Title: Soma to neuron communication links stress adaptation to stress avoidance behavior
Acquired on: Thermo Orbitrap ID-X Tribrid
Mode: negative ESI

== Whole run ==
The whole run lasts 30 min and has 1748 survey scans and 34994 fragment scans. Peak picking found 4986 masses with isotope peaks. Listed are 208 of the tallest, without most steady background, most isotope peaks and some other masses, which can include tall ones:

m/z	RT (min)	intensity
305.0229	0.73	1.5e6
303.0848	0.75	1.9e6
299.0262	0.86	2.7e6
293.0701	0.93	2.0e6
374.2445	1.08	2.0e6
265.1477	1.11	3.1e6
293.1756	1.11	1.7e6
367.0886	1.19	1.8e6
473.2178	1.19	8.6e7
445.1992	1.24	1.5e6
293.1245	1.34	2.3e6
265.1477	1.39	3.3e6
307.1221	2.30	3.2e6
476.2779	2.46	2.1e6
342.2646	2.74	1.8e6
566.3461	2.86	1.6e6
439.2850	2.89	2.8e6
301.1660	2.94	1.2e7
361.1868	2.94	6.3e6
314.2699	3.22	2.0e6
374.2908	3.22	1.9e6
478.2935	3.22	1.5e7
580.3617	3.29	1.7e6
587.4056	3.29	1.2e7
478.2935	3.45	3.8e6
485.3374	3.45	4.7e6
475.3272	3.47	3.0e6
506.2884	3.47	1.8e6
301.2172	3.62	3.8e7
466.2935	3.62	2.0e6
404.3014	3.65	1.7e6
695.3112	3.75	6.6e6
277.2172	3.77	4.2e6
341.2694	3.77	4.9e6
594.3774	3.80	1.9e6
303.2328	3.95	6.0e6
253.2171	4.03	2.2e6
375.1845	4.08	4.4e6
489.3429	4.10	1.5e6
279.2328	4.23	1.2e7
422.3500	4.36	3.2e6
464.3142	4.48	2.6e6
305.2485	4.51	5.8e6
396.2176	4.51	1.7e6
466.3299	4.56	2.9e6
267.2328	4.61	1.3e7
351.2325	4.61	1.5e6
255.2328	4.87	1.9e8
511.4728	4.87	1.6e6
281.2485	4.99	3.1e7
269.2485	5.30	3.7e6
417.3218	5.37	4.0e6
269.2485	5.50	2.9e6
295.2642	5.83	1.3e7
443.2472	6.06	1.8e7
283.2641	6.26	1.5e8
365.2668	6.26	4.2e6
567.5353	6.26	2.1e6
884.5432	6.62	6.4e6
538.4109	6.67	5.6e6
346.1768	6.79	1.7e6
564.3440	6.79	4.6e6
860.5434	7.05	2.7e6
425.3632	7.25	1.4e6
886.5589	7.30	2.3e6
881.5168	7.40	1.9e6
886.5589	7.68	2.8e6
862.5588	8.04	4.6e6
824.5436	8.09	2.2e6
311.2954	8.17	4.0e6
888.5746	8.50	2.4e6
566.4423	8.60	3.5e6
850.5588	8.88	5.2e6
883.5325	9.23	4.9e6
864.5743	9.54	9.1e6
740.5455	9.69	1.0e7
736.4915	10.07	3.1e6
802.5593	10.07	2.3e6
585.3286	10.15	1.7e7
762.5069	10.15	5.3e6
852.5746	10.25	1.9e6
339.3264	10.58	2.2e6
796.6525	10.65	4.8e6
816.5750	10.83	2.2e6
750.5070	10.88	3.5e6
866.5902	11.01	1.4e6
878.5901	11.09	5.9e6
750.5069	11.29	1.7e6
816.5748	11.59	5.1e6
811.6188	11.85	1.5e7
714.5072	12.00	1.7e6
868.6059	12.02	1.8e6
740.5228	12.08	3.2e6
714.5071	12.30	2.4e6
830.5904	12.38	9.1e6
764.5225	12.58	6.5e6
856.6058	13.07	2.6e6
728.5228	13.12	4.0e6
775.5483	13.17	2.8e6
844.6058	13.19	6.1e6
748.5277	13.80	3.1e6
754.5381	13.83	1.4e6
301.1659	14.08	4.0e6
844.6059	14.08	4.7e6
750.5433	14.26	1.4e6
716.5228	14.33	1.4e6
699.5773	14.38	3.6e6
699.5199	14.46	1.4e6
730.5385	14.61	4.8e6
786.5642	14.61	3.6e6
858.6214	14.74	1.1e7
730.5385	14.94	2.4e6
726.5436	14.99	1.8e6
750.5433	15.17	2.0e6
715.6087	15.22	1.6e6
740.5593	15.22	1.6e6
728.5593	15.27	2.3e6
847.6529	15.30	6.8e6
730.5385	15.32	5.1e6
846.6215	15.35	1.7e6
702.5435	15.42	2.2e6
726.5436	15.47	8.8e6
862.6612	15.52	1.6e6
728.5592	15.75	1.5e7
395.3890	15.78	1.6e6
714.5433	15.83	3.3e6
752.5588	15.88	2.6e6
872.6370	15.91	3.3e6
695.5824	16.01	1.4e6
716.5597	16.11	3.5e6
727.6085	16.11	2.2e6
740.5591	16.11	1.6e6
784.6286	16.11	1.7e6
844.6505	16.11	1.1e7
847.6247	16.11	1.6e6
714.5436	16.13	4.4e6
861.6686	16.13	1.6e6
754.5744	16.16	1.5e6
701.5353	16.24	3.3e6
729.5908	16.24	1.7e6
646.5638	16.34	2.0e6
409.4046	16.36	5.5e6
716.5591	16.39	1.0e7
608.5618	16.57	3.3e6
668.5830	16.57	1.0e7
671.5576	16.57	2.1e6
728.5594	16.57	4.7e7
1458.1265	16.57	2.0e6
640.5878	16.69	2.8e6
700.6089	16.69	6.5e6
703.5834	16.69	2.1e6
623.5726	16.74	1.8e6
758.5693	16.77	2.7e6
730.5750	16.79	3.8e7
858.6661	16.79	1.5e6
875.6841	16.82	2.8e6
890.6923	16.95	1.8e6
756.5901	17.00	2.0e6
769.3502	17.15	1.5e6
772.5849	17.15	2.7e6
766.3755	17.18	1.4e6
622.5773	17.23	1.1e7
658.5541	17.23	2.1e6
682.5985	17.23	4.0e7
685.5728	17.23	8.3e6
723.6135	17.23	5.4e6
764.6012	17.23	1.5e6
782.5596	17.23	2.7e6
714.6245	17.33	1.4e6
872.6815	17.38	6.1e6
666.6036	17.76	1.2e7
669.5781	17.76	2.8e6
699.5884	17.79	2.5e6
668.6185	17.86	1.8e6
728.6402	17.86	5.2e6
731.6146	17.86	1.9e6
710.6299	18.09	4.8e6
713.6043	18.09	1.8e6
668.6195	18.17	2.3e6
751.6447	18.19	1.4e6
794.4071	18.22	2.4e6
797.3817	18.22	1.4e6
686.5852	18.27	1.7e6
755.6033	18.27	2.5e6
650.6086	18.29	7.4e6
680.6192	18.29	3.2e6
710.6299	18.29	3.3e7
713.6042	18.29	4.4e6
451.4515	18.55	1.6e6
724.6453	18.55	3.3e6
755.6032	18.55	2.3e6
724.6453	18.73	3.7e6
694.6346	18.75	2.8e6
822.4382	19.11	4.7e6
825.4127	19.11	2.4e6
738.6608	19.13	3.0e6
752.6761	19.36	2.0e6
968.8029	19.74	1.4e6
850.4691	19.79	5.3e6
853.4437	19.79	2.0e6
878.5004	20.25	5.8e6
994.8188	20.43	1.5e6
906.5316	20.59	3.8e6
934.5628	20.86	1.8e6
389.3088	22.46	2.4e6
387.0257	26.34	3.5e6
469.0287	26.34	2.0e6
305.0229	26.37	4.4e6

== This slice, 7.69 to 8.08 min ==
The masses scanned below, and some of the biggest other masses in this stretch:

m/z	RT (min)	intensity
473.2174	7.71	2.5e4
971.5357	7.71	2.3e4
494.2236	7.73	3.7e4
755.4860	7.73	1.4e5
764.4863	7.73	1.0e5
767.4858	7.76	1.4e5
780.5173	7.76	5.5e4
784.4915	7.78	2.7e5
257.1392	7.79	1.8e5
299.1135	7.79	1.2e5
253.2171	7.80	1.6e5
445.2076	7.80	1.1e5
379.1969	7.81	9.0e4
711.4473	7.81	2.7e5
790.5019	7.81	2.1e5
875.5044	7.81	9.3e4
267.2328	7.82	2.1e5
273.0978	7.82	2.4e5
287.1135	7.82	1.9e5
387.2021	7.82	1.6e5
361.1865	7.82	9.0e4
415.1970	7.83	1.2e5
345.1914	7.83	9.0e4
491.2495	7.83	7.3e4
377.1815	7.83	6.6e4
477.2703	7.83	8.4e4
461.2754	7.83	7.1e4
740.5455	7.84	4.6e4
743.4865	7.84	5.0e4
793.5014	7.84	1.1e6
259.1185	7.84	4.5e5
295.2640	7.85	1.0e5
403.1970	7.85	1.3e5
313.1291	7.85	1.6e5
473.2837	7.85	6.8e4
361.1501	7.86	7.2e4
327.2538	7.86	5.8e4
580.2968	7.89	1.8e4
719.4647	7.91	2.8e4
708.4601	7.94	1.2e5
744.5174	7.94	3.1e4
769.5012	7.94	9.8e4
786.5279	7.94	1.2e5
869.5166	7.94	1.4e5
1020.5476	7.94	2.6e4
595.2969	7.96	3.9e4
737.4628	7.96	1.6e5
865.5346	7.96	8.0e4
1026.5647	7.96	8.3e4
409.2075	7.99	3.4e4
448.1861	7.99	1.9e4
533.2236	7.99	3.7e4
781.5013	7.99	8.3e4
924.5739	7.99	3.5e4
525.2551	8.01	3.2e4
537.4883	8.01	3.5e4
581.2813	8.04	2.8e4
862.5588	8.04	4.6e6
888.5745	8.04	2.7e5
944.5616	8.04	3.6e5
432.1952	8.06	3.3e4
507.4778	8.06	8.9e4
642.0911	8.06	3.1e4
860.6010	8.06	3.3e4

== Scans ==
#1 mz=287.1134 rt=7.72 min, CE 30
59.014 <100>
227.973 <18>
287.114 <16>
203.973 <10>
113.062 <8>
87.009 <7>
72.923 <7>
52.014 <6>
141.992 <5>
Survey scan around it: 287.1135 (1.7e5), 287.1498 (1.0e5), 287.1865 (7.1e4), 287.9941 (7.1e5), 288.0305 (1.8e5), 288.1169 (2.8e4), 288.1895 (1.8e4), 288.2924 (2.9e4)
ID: Ion formula probably C13H19O7-. Confidence 0.56. The spectrum may be mixed.
Peak formulas, by exact mass: 59.014 = C2H3O2-; 87.009 = C3H3O3-; 287.114 = C13H19O7- (precursor)

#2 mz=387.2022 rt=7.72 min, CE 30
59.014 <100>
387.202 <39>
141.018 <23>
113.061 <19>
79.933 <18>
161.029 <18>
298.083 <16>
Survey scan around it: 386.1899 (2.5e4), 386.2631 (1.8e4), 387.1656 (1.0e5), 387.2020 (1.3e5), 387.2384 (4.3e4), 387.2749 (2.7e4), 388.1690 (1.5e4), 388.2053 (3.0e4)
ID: Ion formula probably C19H31O8-. Confidence 0.53. The spectrum may be mixed.
Peak formulas, by exact mass: 59.014 = C2H3O2-; 113.061 = C6H9O2-; 387.202 = C19H31O8- (precursor)

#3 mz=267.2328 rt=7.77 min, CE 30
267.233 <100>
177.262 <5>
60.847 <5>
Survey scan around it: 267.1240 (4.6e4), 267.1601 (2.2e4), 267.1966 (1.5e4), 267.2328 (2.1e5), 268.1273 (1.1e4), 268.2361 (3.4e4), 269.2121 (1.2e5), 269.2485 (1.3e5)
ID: Ion formula C17H31O2-; adduct and structure open. This scan alone may not settle the call.

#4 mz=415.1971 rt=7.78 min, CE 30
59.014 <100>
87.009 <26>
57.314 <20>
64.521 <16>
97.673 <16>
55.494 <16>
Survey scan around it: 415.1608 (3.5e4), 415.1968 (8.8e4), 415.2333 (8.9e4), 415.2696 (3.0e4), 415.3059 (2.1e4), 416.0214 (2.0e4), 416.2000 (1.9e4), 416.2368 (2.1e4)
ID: Ion formula C20H31O9-; adduct and structure open. Confidence 0.96. The spectrum may be mixed.
Peak formulas, by exact mass: 59.014 = C2H3O2-; 87.009 = C3H3O3-

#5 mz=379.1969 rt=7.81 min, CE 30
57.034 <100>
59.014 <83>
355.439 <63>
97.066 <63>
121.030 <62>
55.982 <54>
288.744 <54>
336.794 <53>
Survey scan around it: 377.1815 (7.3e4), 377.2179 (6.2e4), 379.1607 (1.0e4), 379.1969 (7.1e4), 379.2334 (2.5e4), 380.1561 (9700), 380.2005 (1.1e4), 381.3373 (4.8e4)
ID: Ion formula probably C17H31O9-. Confidence 0.74.
Peak formulas, by exact mass: 57.034 = C3H5O-; 59.014 = C2H3O2-; 97.066 = C6H9O-; 121.030 = C7H5O2-

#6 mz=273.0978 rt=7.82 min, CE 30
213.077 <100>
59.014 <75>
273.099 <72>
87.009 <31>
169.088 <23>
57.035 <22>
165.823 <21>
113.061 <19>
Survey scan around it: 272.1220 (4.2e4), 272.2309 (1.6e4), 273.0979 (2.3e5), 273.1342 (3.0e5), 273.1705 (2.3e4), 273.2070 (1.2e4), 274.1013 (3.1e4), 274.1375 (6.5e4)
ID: Ion formula C12H17O7-; adduct and structure open. Confidence 0.99.
Peak formulas, by exact mass: 57.035 = C3H5O-; 59.014 = C2H3O2-; 87.009 = C3H3O3-; 113.061 = C6H9O2-; 169.088 = C9H13O3-; 213.077 = C10H13O5- (loss of C2H4O2); 273.099 = C12H17O7- (precursor)

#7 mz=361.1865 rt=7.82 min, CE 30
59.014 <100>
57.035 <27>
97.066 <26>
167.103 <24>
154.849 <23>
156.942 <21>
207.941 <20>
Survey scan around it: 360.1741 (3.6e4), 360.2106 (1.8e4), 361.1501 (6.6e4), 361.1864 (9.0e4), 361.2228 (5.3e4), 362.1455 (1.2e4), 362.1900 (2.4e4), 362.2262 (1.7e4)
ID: Ion formula probably C17H29O8-. Confidence 0.76. The spectrum may be mixed.
Peak formulas, by exact mass: 57.035 = C3H5O-; 59.014 = C2H3O2-; 97.066 = C6H9O-

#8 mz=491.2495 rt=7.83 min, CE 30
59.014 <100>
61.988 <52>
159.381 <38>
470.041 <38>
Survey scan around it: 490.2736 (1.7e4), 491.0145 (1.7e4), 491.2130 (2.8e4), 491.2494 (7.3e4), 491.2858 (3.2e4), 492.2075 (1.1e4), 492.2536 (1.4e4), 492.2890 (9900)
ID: Ion formula C23H39O11-; adduct and structure open. This ion alone may not settle the call. Much of the strong signal is not assigned to this ion. The spectrum may be mixed.

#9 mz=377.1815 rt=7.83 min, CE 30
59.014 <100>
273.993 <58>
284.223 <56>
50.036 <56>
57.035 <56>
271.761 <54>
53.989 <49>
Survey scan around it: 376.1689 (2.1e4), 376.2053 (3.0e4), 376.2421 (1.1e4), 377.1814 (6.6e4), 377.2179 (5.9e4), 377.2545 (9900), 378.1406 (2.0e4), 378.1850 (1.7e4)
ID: Ion formula probably C17H29O9-. This scan alone may not settle the call. Much of the strong signal is not assigned to this ion. The spectrum may be mixed.

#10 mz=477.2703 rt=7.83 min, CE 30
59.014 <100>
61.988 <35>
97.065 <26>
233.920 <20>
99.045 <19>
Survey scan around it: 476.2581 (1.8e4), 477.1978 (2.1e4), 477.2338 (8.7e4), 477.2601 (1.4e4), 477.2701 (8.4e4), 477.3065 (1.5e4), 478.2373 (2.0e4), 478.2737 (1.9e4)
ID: Ion formula probably C23H41O10-. This scan alone may not settle the call. Confidence 0.70. The spectrum may be mixed.
Peak formulas, by exact mass: 59.014 = C2H3O2-; 97.065 = C6H9O-; 99.045 = C5H7O2-

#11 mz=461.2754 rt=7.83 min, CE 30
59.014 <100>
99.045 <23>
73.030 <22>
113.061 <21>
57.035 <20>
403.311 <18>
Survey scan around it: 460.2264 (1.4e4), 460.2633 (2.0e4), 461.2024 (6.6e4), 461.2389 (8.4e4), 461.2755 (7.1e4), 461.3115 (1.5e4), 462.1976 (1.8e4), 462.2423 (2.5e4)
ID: Ion formula probably C23H41O9-. This ion alone may not settle the call. Confidence 0.62. The spectrum may be mixed.
Peak formulas, by exact mass: 57.035 = C3H5O-; 59.014 = C2H3O2-; 73.030 = C3H5O2-; 99.045 = C5H7O2-; 113.061 = C6H9O2-

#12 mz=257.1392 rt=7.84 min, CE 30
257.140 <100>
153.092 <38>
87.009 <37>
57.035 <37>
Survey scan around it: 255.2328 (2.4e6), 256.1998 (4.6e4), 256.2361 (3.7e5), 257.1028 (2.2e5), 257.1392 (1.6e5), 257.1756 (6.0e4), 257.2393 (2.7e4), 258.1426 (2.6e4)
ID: Ion formula C13H21O5-; adduct and structure open. Confidence 0.97.
Peak formulas, by exact mass: 57.035 = C3H5O-; 87.009 = C3H3O3-; 153.092 = C9H13O2-; 257.140 = C13H21O5- (precursor)

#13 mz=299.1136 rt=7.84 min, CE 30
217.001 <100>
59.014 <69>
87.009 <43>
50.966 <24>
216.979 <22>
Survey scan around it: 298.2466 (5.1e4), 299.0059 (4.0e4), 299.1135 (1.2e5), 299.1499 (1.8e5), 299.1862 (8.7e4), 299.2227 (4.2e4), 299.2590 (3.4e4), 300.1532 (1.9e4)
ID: Ion formula C14H19O7-; adduct and structure open. This scan alone may not settle the call. The spectrum may be mixed.

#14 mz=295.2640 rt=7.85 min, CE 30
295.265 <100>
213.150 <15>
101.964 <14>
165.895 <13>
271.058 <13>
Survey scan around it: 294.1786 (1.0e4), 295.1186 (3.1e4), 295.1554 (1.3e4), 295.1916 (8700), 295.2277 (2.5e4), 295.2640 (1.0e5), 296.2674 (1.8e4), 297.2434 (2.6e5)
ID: Ion formula C19H35O2-; adduct and structure open. This scan alone may not settle the call.

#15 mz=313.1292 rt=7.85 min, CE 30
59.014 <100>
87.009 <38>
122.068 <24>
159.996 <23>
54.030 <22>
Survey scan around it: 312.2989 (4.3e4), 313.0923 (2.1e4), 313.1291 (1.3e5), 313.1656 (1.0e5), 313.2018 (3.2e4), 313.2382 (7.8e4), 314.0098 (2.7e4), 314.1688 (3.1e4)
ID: Ion formula probably C15H21O7-. This scan alone may not settle the call. Confidence 0.84. The spectrum may be mixed.
Peak formulas, by exact mass: 59.014 = C2H3O2-; 87.009 = C3H3O3-

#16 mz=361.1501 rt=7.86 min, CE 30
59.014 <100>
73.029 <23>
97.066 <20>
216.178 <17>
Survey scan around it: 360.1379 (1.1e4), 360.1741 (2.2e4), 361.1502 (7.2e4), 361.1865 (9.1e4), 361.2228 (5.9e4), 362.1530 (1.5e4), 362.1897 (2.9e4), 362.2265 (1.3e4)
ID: Ion formula C16H25O9-; adduct and structure open. Confidence 0.92.
Peak formulas, by exact mass: 59.014 = C2H3O2-; 73.029 = C3H5O2-; 97.066 = C6H9O-

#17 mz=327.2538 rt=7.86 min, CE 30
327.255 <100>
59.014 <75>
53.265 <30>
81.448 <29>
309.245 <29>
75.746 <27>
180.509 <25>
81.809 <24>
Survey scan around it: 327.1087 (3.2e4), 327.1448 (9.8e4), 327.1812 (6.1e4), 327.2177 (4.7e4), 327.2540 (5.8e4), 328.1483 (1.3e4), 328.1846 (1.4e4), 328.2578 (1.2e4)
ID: Ion formula C19H35O4-; adduct and structure open. The spectrum may be mixed.

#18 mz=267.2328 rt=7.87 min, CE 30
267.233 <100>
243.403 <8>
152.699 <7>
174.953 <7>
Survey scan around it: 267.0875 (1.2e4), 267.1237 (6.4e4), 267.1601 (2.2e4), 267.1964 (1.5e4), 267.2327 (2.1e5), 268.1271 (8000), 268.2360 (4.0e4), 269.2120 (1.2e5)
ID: Ion formula probably C17H31O2-. This ion alone may not settle the call.

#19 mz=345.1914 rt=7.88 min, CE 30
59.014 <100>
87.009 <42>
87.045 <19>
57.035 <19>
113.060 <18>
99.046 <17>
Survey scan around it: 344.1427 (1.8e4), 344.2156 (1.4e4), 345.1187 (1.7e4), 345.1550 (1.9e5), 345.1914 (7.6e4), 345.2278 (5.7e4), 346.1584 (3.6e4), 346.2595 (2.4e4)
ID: Ion formula C17H29O7-; adduct and structure open. Confidence 0.98.
Peak formulas, by exact mass: 57.035 = C3H5O-; 59.014 = C2H3O2-; 87.009 = C3H3O3-; 87.045 = C4H7O2-; 99.046 = C5H7O2-; 113.060 = C6H9O2-

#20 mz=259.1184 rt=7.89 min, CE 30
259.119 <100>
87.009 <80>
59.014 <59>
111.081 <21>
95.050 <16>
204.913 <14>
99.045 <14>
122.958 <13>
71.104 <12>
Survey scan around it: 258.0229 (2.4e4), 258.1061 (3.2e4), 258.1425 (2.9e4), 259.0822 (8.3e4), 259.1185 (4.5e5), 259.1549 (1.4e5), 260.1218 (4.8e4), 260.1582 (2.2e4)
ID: Ion formula C12H19O6-; adduct and structure open. Confidence 1.00.
Peak formulas, by exact mass: 59.014 = C2H3O2-; 87.009 = C3H3O3-; 95.050 = C6H7O-; 99.045 = C5H7O2-; 111.081 = C7H11O-; 259.119 = C12H19O6- (precursor)

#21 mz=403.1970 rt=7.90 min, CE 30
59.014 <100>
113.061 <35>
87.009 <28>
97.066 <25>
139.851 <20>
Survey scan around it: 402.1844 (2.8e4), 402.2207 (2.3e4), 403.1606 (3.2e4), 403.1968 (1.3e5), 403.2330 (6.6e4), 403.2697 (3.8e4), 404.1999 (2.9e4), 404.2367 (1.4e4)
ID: Ion formula C19H31O9-; adduct and structure open. Confidence 0.91.
Peak formulas, by exact mass: 59.014 = C2H3O2-; 87.009 = C3H3O3-; 97.066 = C6H9O-; 113.061 = C6H9O2-

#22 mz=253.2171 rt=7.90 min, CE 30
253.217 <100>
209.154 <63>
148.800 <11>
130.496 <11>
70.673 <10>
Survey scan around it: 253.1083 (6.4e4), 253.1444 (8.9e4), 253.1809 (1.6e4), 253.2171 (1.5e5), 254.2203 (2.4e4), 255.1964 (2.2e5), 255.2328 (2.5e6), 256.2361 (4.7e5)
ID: C16H29O2-; most likely C16H30O2 as [M-H]-. No structure assigned. This scan alone may not settle the call. Confidence 0.73. The spectrum may be mixed.
Peak formulas, by exact mass: 209.154 = C13H21O2- (loss of C3H8); 253.217 = C16H29O2- (precursor)

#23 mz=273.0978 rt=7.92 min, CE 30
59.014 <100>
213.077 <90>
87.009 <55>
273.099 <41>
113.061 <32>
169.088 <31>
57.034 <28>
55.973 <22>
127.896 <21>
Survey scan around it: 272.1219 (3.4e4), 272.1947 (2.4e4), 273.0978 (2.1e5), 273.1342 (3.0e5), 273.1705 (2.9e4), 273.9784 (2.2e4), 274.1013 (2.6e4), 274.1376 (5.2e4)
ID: Ion formula C12H17O7-; adduct and structure open. Confidence 0.99.
Peak formulas, by exact mass: 57.034 = C3H5O-; 59.014 = C2H3O2-; 87.009 = C3H3O3-; 113.061 = C6H9O2-; 169.088 = C9H13O3-; 213.077 = C10H13O5- (loss of C2H4O2); 273.099 = C12H17O7- (precursor)

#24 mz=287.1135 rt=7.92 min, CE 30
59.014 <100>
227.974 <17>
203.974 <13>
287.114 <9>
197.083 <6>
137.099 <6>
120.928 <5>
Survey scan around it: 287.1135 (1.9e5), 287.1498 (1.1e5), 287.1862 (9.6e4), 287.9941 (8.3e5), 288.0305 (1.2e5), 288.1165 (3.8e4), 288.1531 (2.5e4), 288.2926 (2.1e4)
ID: Ion formula probably C13H19O7-. Confidence 0.56. The spectrum may be mixed.
Peak formulas, by exact mass: 59.014 = C2H3O2-; 197.083 = C10H13O4- (loss of C3H6O3); 287.114 = C13H19O7- (precursor)

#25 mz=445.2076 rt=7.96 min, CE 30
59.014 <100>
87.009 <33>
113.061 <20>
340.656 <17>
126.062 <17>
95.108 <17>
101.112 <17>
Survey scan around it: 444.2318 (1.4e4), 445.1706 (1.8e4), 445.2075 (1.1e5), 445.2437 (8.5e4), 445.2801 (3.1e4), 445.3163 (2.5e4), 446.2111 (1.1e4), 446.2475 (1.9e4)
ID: Ion formula probably C21H33O10-. Confidence 0.57. The spectrum may be mixed.
Peak formulas, by exact mass: 59.014 = C2H3O2-; 87.009 = C3H3O3-; 113.061 = C6H9O2-

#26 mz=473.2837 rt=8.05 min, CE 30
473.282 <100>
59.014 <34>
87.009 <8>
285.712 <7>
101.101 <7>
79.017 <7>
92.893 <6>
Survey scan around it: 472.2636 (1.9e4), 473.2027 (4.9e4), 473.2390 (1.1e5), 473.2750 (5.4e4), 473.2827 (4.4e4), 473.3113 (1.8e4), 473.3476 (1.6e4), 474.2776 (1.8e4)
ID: Formula: undetermined. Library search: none. The spectrum may be mixed.

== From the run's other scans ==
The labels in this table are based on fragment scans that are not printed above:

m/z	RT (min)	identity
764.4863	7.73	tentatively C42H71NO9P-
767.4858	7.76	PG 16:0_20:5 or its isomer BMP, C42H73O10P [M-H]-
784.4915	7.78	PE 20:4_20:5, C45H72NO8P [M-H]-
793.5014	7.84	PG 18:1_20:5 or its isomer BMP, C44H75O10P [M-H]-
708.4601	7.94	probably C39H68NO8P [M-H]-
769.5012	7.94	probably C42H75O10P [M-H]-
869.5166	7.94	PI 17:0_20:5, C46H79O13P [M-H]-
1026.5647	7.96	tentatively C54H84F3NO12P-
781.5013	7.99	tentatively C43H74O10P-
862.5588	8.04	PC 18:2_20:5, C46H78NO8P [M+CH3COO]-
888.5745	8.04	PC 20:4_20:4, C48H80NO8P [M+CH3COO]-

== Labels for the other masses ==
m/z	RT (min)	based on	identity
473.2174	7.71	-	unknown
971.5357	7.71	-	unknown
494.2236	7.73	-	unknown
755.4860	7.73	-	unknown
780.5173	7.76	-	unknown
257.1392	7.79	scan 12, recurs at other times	C13H21O5- (perhaps background, or a peak's tail)
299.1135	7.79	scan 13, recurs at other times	probably C14H19O7- (the spectrum may be mixed) (perhaps background, or a peak's tail)
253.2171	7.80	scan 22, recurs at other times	probably C16H30O2 [M-H]- (the spectrum may be mixed) (perhaps background, or a peak's tail)
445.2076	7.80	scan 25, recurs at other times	tentatively C21H33O10- (the spectrum may be mixed) (perhaps background, or a peak's tail)
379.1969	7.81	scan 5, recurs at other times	tentatively C17H31O9- (perhaps background, or a peak's tail)
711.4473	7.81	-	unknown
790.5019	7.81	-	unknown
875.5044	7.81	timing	probably [M-H+CH3COONa]- of the molecule that gives 793.5014 (PG 18:1_20:5 or its isomer BMP)
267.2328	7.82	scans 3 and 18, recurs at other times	probably C17H31O2- (perhaps background, or a peak's tail)
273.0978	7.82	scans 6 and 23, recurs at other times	C12H17O7- (perhaps background, or a peak's tail)
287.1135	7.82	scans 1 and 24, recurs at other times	tentatively C13H19O7- (the spectrum may be mixed) (perhaps background, or a peak's tail)
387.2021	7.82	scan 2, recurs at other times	tentatively C19H31O8- (the spectrum may be mixed) (perhaps background, or a peak's tail)
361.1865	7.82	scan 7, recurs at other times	tentatively C17H29O8- (the spectrum may be mixed) (perhaps background, or a peak's tail)
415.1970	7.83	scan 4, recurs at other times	C20H31O9- (the spectrum may be mixed) (perhaps background, or a peak's tail)
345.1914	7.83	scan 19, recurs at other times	C17H29O7- (perhaps background, or a peak's tail)
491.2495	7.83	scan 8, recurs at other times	probably C23H39O11- (the spectrum may be mixed) (perhaps background, or a peak's tail)
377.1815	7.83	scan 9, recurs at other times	tentatively C17H29O9- (the spectrum may be mixed) (perhaps background, or a peak's tail)
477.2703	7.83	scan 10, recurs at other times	tentatively C23H41O10- (the spectrum may be mixed) (perhaps background, or a peak's tail)
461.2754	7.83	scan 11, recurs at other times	tentatively C23H41O9- (the spectrum may be mixed) (perhaps background, or a peak's tail)
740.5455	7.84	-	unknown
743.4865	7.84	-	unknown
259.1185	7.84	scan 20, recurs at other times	C12H19O6- (perhaps background, or a peak's tail)
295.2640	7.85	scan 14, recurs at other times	probably C19H35O2- (perhaps background, or a peak's tail)
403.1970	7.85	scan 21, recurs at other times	C19H31O9- (perhaps background, or a peak's tail)
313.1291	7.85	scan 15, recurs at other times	tentatively C15H21O7- (the spectrum may be mixed) (perhaps background, or a peak's tail)
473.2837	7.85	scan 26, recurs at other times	unknown (perhaps background, or a peak's tail)
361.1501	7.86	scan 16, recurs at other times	C16H25O9- (perhaps background, or a peak's tail)
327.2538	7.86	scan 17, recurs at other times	probably C19H35O4- (the spectrum may be mixed) (perhaps background, or a peak's tail)
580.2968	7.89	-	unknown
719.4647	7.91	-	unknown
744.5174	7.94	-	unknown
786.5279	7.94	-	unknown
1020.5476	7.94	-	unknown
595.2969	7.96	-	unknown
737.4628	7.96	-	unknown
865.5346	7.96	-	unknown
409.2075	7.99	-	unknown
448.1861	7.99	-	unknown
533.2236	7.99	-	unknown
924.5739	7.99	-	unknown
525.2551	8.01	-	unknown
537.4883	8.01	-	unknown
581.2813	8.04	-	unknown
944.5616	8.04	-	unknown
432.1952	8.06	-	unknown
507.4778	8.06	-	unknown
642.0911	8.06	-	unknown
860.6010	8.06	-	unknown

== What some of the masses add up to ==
- At 7.84 min, 2 masses probably come from one molecule, PG 18:1_20:5 or its isomer BMP (C44H75O10P): 793.5014 [M-H]- and 875.5044 [M-H+CH3COONa]-.